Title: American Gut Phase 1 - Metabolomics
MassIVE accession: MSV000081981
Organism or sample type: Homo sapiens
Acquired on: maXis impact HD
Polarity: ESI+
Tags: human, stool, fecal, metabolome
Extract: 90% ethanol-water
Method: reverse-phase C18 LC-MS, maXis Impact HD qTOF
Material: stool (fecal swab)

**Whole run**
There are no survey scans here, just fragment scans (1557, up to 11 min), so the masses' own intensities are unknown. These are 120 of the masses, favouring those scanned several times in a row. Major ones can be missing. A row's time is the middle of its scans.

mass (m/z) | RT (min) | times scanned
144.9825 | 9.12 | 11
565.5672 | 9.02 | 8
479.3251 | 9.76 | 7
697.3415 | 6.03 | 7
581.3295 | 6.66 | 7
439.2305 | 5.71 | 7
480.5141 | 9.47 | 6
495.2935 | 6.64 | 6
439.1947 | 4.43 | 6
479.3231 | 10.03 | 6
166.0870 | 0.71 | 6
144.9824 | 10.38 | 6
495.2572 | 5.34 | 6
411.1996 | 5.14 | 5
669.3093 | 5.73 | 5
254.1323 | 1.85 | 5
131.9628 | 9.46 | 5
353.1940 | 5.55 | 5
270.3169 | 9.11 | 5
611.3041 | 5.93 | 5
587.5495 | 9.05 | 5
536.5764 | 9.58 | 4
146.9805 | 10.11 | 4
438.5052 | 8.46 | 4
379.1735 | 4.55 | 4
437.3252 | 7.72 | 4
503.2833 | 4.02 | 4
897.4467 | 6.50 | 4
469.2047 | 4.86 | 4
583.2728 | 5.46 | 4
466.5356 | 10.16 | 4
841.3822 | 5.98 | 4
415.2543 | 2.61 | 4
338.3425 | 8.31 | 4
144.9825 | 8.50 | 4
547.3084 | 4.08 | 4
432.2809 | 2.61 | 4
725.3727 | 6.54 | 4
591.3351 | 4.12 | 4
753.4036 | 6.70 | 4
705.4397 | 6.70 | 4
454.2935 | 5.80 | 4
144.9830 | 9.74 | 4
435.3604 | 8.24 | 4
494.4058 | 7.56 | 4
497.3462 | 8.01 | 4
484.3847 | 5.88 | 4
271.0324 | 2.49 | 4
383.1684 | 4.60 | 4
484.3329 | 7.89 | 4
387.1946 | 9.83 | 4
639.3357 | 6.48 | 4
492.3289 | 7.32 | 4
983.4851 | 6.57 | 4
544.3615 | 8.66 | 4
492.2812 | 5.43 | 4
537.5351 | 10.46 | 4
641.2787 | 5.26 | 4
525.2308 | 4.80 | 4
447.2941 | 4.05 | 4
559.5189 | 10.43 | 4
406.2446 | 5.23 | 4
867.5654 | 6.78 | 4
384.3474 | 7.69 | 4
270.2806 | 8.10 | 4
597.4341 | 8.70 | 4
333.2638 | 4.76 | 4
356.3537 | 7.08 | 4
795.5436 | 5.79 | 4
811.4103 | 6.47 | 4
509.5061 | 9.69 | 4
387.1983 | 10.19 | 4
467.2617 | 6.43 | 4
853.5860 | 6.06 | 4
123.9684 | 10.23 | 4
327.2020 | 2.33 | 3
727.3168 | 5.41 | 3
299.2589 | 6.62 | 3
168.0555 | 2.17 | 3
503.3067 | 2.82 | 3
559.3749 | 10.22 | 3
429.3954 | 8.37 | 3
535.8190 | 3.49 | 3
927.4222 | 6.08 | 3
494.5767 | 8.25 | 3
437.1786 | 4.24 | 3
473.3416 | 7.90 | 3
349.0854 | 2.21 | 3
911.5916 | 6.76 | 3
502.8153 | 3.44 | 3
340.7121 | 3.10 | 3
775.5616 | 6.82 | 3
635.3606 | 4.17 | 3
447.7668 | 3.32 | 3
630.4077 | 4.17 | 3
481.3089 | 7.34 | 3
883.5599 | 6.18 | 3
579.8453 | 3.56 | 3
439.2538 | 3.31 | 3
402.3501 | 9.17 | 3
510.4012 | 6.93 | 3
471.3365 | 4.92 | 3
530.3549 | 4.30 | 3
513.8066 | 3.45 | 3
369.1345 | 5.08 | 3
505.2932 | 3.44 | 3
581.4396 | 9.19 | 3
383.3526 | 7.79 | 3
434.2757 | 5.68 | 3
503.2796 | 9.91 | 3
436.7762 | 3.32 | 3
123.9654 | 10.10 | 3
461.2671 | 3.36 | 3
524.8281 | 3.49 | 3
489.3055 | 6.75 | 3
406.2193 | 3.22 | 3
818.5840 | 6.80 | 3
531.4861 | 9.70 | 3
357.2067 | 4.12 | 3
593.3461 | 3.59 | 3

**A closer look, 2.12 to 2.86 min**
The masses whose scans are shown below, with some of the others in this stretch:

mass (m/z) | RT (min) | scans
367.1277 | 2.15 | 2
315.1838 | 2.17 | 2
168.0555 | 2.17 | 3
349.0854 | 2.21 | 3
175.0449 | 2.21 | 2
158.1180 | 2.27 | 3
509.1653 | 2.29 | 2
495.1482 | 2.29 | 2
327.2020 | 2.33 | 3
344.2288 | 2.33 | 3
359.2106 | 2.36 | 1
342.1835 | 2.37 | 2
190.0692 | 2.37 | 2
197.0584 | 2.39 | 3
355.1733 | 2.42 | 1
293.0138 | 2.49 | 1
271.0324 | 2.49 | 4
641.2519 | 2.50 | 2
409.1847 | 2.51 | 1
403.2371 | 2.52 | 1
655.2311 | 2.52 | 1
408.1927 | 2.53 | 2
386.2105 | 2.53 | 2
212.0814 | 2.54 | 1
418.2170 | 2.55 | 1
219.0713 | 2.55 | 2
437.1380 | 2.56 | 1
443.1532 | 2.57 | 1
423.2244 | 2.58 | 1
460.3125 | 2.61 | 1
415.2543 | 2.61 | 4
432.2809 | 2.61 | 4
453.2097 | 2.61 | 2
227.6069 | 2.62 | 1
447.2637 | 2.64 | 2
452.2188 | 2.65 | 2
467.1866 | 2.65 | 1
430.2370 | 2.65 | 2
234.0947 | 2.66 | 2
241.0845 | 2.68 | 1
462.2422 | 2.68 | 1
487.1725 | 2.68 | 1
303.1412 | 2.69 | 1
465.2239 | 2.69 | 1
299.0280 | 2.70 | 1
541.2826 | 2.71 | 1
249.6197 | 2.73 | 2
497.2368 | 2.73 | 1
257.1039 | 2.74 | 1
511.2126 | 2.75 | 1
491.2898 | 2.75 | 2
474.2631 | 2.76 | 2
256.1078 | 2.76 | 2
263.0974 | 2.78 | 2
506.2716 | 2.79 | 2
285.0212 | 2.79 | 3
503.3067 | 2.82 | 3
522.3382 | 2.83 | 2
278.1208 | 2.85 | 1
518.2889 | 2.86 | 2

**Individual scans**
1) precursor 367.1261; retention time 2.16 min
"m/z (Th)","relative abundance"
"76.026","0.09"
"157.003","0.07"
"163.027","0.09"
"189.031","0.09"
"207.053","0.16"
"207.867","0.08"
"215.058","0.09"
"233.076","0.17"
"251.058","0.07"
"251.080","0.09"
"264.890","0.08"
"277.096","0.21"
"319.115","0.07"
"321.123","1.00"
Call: Best ion formula, uncertain: C18H18F3N2O3+. A better scan would help confirm this.

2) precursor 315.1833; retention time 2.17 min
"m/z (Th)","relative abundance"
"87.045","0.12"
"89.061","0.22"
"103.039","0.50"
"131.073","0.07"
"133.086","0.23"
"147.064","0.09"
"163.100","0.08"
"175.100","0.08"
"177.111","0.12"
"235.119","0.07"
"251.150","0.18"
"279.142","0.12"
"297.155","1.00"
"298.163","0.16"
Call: Probably not a sample metabolite as such: magnesium adduct ion, MgC15H31O3S+. (p = 0.50)

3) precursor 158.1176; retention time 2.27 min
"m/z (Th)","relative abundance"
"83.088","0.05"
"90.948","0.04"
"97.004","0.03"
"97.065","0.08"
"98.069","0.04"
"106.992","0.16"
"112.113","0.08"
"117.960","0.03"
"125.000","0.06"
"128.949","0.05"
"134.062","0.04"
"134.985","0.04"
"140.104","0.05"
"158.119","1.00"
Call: The ion is C8H16NO2+.

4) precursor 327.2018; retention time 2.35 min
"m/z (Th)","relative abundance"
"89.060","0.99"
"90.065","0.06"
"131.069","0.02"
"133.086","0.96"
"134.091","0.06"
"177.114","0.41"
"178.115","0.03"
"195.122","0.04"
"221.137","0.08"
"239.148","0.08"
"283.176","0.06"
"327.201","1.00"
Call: C14H30O8, seen as [M+H]+; assigned to heptaethylene glycol, OCCOCCOCCOCCOCCOCCOCCO. (p = 0.96).
Fragment ions: m/z 89.060 C4H9O2+ | m/z 221.137 C10H21O5+ | m/z 239.148 C10H23O6+ (C4H8O2 lost) | m/z 283.176 C12H27O7+ (C2H4O lost) | m/z 327.201 precursor
Possible structures for C14H30O8 [M+H]+ (probability): heptaethylene glycol, OCCOCCOCCOCCOCCOCCOCCO (0.96) | something else (0.04)

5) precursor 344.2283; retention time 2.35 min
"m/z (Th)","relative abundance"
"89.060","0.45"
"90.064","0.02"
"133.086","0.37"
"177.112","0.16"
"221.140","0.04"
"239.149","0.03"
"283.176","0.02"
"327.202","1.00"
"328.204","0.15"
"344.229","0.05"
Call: Appears at about the same time as scan 4, and together they fit one molecule, C14H30O8, as [M+H]+ there and [M+NH4]+ here. C14H30O8, seen as [M+NH4]+; assigned to heptaethylene glycol, OCCOCCOCCOCCOCCOCCOCCO. (p = 0.97). Class: Organooxygen compounds.
Fragment ions: m/z 89.060 C4H9O2+ | m/z 177.112 C8H17O4+ | m/z 327.202 C14H31O8+ (NH3 lost) | m/z 344.229 precursor
Possible structures for C14H30O8 [M+NH4]+ (probability): heptaethylene glycol, OCCOCCOCCOCCOCCOCCOCCO (0.97) | something else (0.03)

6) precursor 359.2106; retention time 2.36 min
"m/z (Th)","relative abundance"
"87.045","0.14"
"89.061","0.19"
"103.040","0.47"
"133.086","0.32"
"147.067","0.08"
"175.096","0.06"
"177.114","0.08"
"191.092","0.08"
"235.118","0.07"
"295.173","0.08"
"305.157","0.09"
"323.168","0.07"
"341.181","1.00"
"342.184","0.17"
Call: Probably not a sample metabolite as such: magnesium adduct ion, MgC17H35O4S+. (p = 0.81)

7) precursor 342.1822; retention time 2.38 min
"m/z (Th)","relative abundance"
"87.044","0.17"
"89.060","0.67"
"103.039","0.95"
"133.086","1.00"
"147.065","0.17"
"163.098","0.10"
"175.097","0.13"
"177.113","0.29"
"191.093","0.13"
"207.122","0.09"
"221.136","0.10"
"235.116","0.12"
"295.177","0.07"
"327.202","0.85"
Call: Probably not a sample metabolite as such: magnesium adduct ion, MgC18H28N3S+. (p = 0.64)

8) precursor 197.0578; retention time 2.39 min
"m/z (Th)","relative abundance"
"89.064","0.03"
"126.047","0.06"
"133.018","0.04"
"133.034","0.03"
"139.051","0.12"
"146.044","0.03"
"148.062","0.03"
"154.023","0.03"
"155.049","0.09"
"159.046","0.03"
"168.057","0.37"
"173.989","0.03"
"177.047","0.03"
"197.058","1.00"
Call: Best ion formula, uncertain: C11H10NaO2+. This ion alone may not settle the call.

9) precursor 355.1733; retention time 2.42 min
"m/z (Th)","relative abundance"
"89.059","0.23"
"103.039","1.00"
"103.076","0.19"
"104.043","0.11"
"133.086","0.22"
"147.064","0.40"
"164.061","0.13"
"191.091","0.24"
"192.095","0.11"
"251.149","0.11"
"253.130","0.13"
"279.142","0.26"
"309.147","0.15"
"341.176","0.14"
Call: Fragments with one fitting formula: 103.076 C5H11O2+, 103.039 C4H7O3+, 89.059 C4H9O2+. Possible markers: 89.059 (polyethylene glycol unit).

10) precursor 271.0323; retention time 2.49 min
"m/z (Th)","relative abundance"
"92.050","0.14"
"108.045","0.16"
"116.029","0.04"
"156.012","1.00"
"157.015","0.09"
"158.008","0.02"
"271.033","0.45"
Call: Level 2: sulfamethizole | C9H10N4O2S2 | [M+H]+ | Cc1nnc(NS(=O)(=O)c2ccc(N)cc2)s1.
Fragment ions: m/z 92.050 C6H6N+ | m/z 108.045 C6H6NO+ | m/z 156.012 C6H6NO2S+ | m/z 271.033 precursor

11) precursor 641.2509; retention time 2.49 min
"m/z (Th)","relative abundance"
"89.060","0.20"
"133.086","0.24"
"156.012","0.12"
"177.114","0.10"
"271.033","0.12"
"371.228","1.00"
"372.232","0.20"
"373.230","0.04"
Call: Fragments with one fitting formula: 89.060 C4H9O2+. Possible markers: 89.060 (polyethylene glycol unit).

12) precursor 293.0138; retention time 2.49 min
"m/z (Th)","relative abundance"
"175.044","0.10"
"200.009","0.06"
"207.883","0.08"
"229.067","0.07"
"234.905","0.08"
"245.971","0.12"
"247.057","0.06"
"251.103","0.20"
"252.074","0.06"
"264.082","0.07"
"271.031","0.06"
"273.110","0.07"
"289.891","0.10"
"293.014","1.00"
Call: Comes out with scan 10, and together they fit one molecule, C9H10N4O2S2, as [M+H]+ there and [M+Na]+ here. So this ion is probably C9H10N4NaO2S2+.

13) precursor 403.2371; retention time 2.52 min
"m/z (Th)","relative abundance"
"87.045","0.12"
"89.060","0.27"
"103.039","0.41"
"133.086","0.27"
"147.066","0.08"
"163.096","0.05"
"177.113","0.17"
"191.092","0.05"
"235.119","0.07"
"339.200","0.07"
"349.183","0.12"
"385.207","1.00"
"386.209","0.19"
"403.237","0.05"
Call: Probably not a sample metabolite as such: magnesium adduct ion, MgC14H36N4O6Na+. (p = 0.73)

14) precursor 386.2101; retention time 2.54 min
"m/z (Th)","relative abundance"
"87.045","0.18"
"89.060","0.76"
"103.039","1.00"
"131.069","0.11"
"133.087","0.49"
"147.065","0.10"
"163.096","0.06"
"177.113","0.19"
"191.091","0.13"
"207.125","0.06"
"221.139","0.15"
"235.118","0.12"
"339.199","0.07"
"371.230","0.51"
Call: Probably not a sample metabolite as such: magnesium adduct ion, MgC13H34N2O9+. (p = 0.74)

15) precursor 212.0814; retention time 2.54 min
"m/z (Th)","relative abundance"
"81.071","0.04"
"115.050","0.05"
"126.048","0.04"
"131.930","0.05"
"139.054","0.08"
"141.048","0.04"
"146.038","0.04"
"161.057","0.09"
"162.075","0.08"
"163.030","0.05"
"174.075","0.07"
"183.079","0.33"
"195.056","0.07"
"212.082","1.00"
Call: Ion C12H10N3O+, likely [M+H]+ of C12H9N3O; structure open. (p = 0.82).
Fragment ions: m/z 139.054 C11H7+ (CH3N3O lost) | m/z 161.057 C8H7N3O+• | m/z 183.079 C11H9N3+• | m/z 195.056 C12H7N2O+ (NH3 lost) | m/z 212.082 precursor
Possible structures for C12H9N3O [M+H]+ (probability): 3-aminophenazin-2-ol, Nc1cc2nc3ccccc3nc2cc1O (0.10) | O=C1Cc2ccncc2Nc2ncccc21 (0.05) | 5,11-dihydropyrido[2,3-b][1,4]benzodiazepin-6-one, O=C1Nc2cccnc2Nc2ccccc21 (0.04) | something else (0.81)

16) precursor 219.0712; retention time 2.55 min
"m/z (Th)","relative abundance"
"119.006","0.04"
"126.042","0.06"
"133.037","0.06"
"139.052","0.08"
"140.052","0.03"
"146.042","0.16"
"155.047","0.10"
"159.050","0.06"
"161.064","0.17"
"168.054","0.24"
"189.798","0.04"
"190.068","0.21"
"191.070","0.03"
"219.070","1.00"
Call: Losses from the precursor: C2H4O2 to 159.050.

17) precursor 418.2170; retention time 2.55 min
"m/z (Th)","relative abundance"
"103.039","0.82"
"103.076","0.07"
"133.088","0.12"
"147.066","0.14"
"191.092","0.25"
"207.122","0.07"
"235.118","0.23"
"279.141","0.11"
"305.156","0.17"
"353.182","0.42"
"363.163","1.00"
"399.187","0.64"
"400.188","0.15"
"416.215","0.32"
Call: Fragments with one fitting formula: 103.039 C4H7O3+.

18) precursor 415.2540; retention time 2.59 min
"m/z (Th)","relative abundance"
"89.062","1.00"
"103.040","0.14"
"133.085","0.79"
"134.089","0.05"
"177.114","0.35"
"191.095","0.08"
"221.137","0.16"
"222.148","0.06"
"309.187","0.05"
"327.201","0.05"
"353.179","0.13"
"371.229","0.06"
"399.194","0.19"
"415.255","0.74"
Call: The ion is C18H39O10+. A better scan would help confirm this.

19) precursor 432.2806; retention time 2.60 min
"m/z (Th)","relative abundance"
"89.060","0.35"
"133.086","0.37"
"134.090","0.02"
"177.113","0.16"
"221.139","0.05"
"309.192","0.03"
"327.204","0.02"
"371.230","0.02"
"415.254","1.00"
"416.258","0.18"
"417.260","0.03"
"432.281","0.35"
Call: [M+NH4]+ of C18H38O10, probably Nonaethylene glycol, OCCOCCOCCOCCOCCOCCOCCOCCOCCO. (p = 0.87). Class: Organooxygen compounds.
Fragment ions: m/z 89.060 C4H9O2+ | m/z 177.113 C8H17O4+ | m/z 221.139 C10H21O5+ | m/z 415.254 C18H39O10+ (NH3 lost) | m/z 432.281 precursor
Possible structures for C18H38O10 [M+NH4]+ (probability): Nonaethylene glycol, OCCOCCOCCOCCOCCOCCOCCOCCOCCO (0.87) | something else (0.13)

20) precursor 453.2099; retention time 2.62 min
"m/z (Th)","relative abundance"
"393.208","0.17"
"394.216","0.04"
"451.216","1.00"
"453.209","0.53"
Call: Comes out with scan 19, and the two masses fit one molecule, C18H38O10, as [M+NH4]+ there and [M+K]+ here. That would make the ion C18H38KO10+.

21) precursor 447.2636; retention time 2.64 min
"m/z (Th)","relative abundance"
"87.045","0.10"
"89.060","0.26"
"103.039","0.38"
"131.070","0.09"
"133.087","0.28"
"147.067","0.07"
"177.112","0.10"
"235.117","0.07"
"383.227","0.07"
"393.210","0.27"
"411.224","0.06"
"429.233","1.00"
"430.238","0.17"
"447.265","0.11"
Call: Fragments with one fitting formula: 131.070 C6H11O3+, 103.039 C4H7O3+, 89.060 C4H9O2+, 87.045 C4H7O2+. Possible markers: 89.060 (polyethylene glycol unit).

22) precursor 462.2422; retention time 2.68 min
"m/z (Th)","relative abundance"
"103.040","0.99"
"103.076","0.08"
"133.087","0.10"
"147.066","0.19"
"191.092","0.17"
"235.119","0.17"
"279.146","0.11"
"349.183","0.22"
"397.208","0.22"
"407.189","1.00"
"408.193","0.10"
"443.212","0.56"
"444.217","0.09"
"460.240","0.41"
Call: Fragments with one fitting formula: 103.076 C5H11O2+, 103.040 C4H7O3+.

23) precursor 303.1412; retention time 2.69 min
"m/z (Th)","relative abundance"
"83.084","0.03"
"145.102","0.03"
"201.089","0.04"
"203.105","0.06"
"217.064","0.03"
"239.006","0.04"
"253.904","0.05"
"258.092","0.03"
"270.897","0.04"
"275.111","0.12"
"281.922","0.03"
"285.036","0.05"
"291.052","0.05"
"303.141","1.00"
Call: The ion is C12H24NaO7+. This ion alone may not settle the call.

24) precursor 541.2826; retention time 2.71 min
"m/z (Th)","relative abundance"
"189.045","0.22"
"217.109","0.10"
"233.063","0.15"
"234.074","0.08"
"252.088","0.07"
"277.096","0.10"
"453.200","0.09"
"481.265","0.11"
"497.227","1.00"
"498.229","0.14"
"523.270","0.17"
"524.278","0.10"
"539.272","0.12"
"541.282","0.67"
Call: Formula C25H33FN10O3 ([M+H]+), rings plus double bonds: 14. No structure assigned.
Fragment ions: m/z 481.265 C24H33N8O3+ (CHFN2 lost) | m/z 497.227 C23H28FN9O3+• | m/z 523.270 C25H32FN10O2+ (H2O lost) | m/z 524.278 C25H33FN10O2+• | m/z 541.282 precursor

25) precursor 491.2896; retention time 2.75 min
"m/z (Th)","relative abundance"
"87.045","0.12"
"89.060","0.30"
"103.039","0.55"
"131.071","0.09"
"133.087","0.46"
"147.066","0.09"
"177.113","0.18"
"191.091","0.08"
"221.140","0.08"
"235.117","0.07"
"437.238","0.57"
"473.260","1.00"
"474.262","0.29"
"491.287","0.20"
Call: Best ion formula, uncertain: C28H44O5P+. The call may need more than this one scan.

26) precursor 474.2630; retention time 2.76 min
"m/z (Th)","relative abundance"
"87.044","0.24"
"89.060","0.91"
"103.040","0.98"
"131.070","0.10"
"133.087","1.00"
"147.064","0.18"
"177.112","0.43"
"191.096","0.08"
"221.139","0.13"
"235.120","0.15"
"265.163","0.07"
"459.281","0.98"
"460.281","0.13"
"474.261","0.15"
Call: Fragments with one fitting formula: 131.070 C6H11O3+, 89.060 C4H9O2+, 87.044 C4H7O2+. Possible markers: 89.060 (polyethylene glycol unit).

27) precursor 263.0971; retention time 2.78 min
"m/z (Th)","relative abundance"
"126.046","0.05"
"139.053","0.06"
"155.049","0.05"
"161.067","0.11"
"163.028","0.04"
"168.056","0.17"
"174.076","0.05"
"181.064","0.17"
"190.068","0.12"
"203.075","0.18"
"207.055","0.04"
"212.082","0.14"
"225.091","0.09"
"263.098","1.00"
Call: Losses from the precursor: C2H4O2 to 203.075.

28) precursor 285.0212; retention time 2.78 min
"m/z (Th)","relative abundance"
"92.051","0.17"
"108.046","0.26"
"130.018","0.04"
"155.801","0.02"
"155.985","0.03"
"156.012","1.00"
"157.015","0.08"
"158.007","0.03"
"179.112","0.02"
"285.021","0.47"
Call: [M+H]+ of C10H9ClN4O2S, probably Sulfachloropyridazine, Nc1ccc(S(=O)(=O)Nc2ccc(Cl)nn2)cc1. (p = 0.90). Class: Benzene and substituted derivatives.
Fragment ions: m/z 156.012 C6H6NO2S+ | m/z 285.021 precursor
Possible structures for C10H9ClN4O2S [M+H]+ (probability): Sulfachloropyridazine, Nc1ccc(S(=O)(=O)Nc2ccc(Cl)nn2)cc1 (0.90) | Sulfaclozine, Nc1ccc(S(=O)(=O)Nc2cncc(Cl)n2)cc1 (0.04) | something else (0.06)

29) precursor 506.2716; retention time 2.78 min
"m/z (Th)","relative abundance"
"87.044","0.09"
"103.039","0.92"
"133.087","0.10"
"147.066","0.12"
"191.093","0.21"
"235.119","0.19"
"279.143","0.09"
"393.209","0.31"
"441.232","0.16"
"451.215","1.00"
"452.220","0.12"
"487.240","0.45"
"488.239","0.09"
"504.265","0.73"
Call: Fragments with one fitting formula: 103.039 C4H7O3+, 87.044 C4H7O2+.

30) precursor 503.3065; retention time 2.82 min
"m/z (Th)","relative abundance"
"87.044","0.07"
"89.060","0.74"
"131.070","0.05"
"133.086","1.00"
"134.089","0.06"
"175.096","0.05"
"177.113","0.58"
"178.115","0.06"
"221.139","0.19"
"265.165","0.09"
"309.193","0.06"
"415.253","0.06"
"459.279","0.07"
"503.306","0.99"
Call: [M+H]+ of undecaethylene glycol (C22H46O12); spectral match. C(COCCOCCO)OCCOCCOCCOCCOCCOCCOCCOCCO Isomers are not excluded.
Fragment ions: m/z 87.044 C4H7O2+ | m/z 89.060 C4H9O2+ | m/z 131.070 C6H11O3+ | m/z 175.096 C8H15O4+ | m/z 177.113 C8H17O4+ | m/z 265.165 C12H25O6+ | m/z 503.306 precursor

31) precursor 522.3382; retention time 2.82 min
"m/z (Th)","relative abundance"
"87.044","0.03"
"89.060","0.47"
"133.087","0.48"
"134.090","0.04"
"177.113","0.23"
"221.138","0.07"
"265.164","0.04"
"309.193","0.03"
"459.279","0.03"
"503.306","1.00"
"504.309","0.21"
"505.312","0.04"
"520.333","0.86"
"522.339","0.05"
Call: Fragments with one fitting formula: 89.060 C4H9O2+. Possible markers: 89.060 (polyethylene glycol unit).

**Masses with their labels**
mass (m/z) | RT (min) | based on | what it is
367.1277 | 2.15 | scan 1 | tentatively C18H18F3N2O3+
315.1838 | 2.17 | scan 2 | probably a magnesium adduct ion, in a PEG-type series, so probably a contaminant
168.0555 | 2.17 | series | probably an ethoxylated polymer, in a series with steps of C2H4O
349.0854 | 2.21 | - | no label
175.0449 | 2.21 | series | probably an ethoxylated polymer, in a series with steps of C2H4O
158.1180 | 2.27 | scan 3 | probably C8H16NO2+
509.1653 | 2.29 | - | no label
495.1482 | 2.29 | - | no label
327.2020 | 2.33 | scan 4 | heptaethylene glycol, C14H30O8 [M+H]+, usually a lab contaminant
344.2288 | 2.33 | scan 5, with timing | probably [M+NH4]+ of the molecule that gives 327.2020 (heptaethylene glycol), usually a lab contaminant
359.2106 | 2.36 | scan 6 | probably a magnesium adduct ion, in a PEG-type series, so probably a contaminant
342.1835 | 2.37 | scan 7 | probably a magnesium adduct ion, in a PEG-type series, so probably a contaminant
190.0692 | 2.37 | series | probably an ethoxylated polymer, in a series with steps of C2H4O
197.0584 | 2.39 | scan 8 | tentatively C11H10NaO2+, in a PEG-type series, so probably a contaminant
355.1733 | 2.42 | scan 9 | no label
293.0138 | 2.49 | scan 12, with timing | probably [M+Na]+ of the molecule that gives 271.0324 (putatively sulfamethizole), often an added standard
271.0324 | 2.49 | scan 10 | putatively sulfamethizole, C9H10N4O2S2 [M+H]+, often an added standard
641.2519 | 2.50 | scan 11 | no label
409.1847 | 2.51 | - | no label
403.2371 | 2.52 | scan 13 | probably a magnesium adduct ion, in a PEG-type series, so probably a contaminant
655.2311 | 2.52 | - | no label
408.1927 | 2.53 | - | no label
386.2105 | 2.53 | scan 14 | probably a magnesium adduct ion, in a PEG-type series, so probably a contaminant
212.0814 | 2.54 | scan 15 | probably C12H9N3O [M+H]+
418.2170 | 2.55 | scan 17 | no label
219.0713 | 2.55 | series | probably an ethoxylated polymer, in a series with steps of C2H4O
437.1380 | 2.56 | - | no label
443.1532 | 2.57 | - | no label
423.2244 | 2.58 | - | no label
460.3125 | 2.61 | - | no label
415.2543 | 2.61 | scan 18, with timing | probably [M+H]+ of the molecule that gives 432.2809 (likely Nonaethylene glycol), usually a lab contaminant
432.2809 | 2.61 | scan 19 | likely Nonaethylene glycol, C18H38O10 [M+NH4]+, usually a lab contaminant
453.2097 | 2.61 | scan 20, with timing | probably [M+K]+ of the molecule that gives 432.2809 (likely Nonaethylene glycol), usually a lab contaminant
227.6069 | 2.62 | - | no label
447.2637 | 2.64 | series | probably an ethoxylated polymer, in a series with steps of C2H4O
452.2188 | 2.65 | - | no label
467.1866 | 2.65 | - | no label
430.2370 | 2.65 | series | probably an ethoxylated polymer, in a series with steps of C2H4O
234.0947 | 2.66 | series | probably an ethoxylated polymer, in a series with steps of C2H4O
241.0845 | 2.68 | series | probably an ethoxylated polymer, in a series with steps of C2H4O
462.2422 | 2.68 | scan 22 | no label
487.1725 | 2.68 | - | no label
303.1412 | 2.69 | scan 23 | probably C12H24NaO7+
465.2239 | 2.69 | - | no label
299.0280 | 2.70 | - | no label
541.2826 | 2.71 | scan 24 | probably C25H33FN10O3 [M+H]+
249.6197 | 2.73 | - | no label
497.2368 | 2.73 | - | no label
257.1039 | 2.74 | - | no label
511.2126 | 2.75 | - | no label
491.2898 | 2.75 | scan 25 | tentatively C28H44O5P+, in a PEG-type series, so probably a contaminant
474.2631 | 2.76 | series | probably an ethoxylated polymer, in a series with steps of C2H4O
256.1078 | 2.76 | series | probably an ethoxylated polymer, in a series with steps of C2H4O
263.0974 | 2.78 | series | probably an ethoxylated polymer, in a series with steps of C2H4O
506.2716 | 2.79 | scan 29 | no label
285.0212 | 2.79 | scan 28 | likely Sulfachloropyridazine, C10H9ClN4O2S [M+H]+, often an added standard
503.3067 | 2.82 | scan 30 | putatively undecaethylene glycol, C22H46O12 [M+H]+, usually a lab contaminant
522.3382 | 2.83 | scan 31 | no label
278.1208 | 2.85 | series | probably an ethoxylated polymer, in a series with steps of C2H4O
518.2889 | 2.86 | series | probably an ethoxylated polymer, in a series with steps of C2H4O

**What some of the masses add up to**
- At 2.33 min, 2 masses probably come from one molecule, heptaethylene glycol (C14H30O8), usually a lab contaminant: 327.2020 [M+H]+ and 344.2288 [M+NH4]+.
- At 2.49 min, 2 masses probably come from one molecule, putatively sulfamethizole (C9H10N4O2S2), often an added standard: 271.0324 [M+H]+ and 293.0138 [M+Na]+.
- At 2.61 min, 3 masses probably come from one molecule, likely Nonaethylene glycol (C18H38O10), usually a lab contaminant: 432.2809 [M+NH4]+, 415.2543 [M+H]+ and 453.2097 [M+K]+.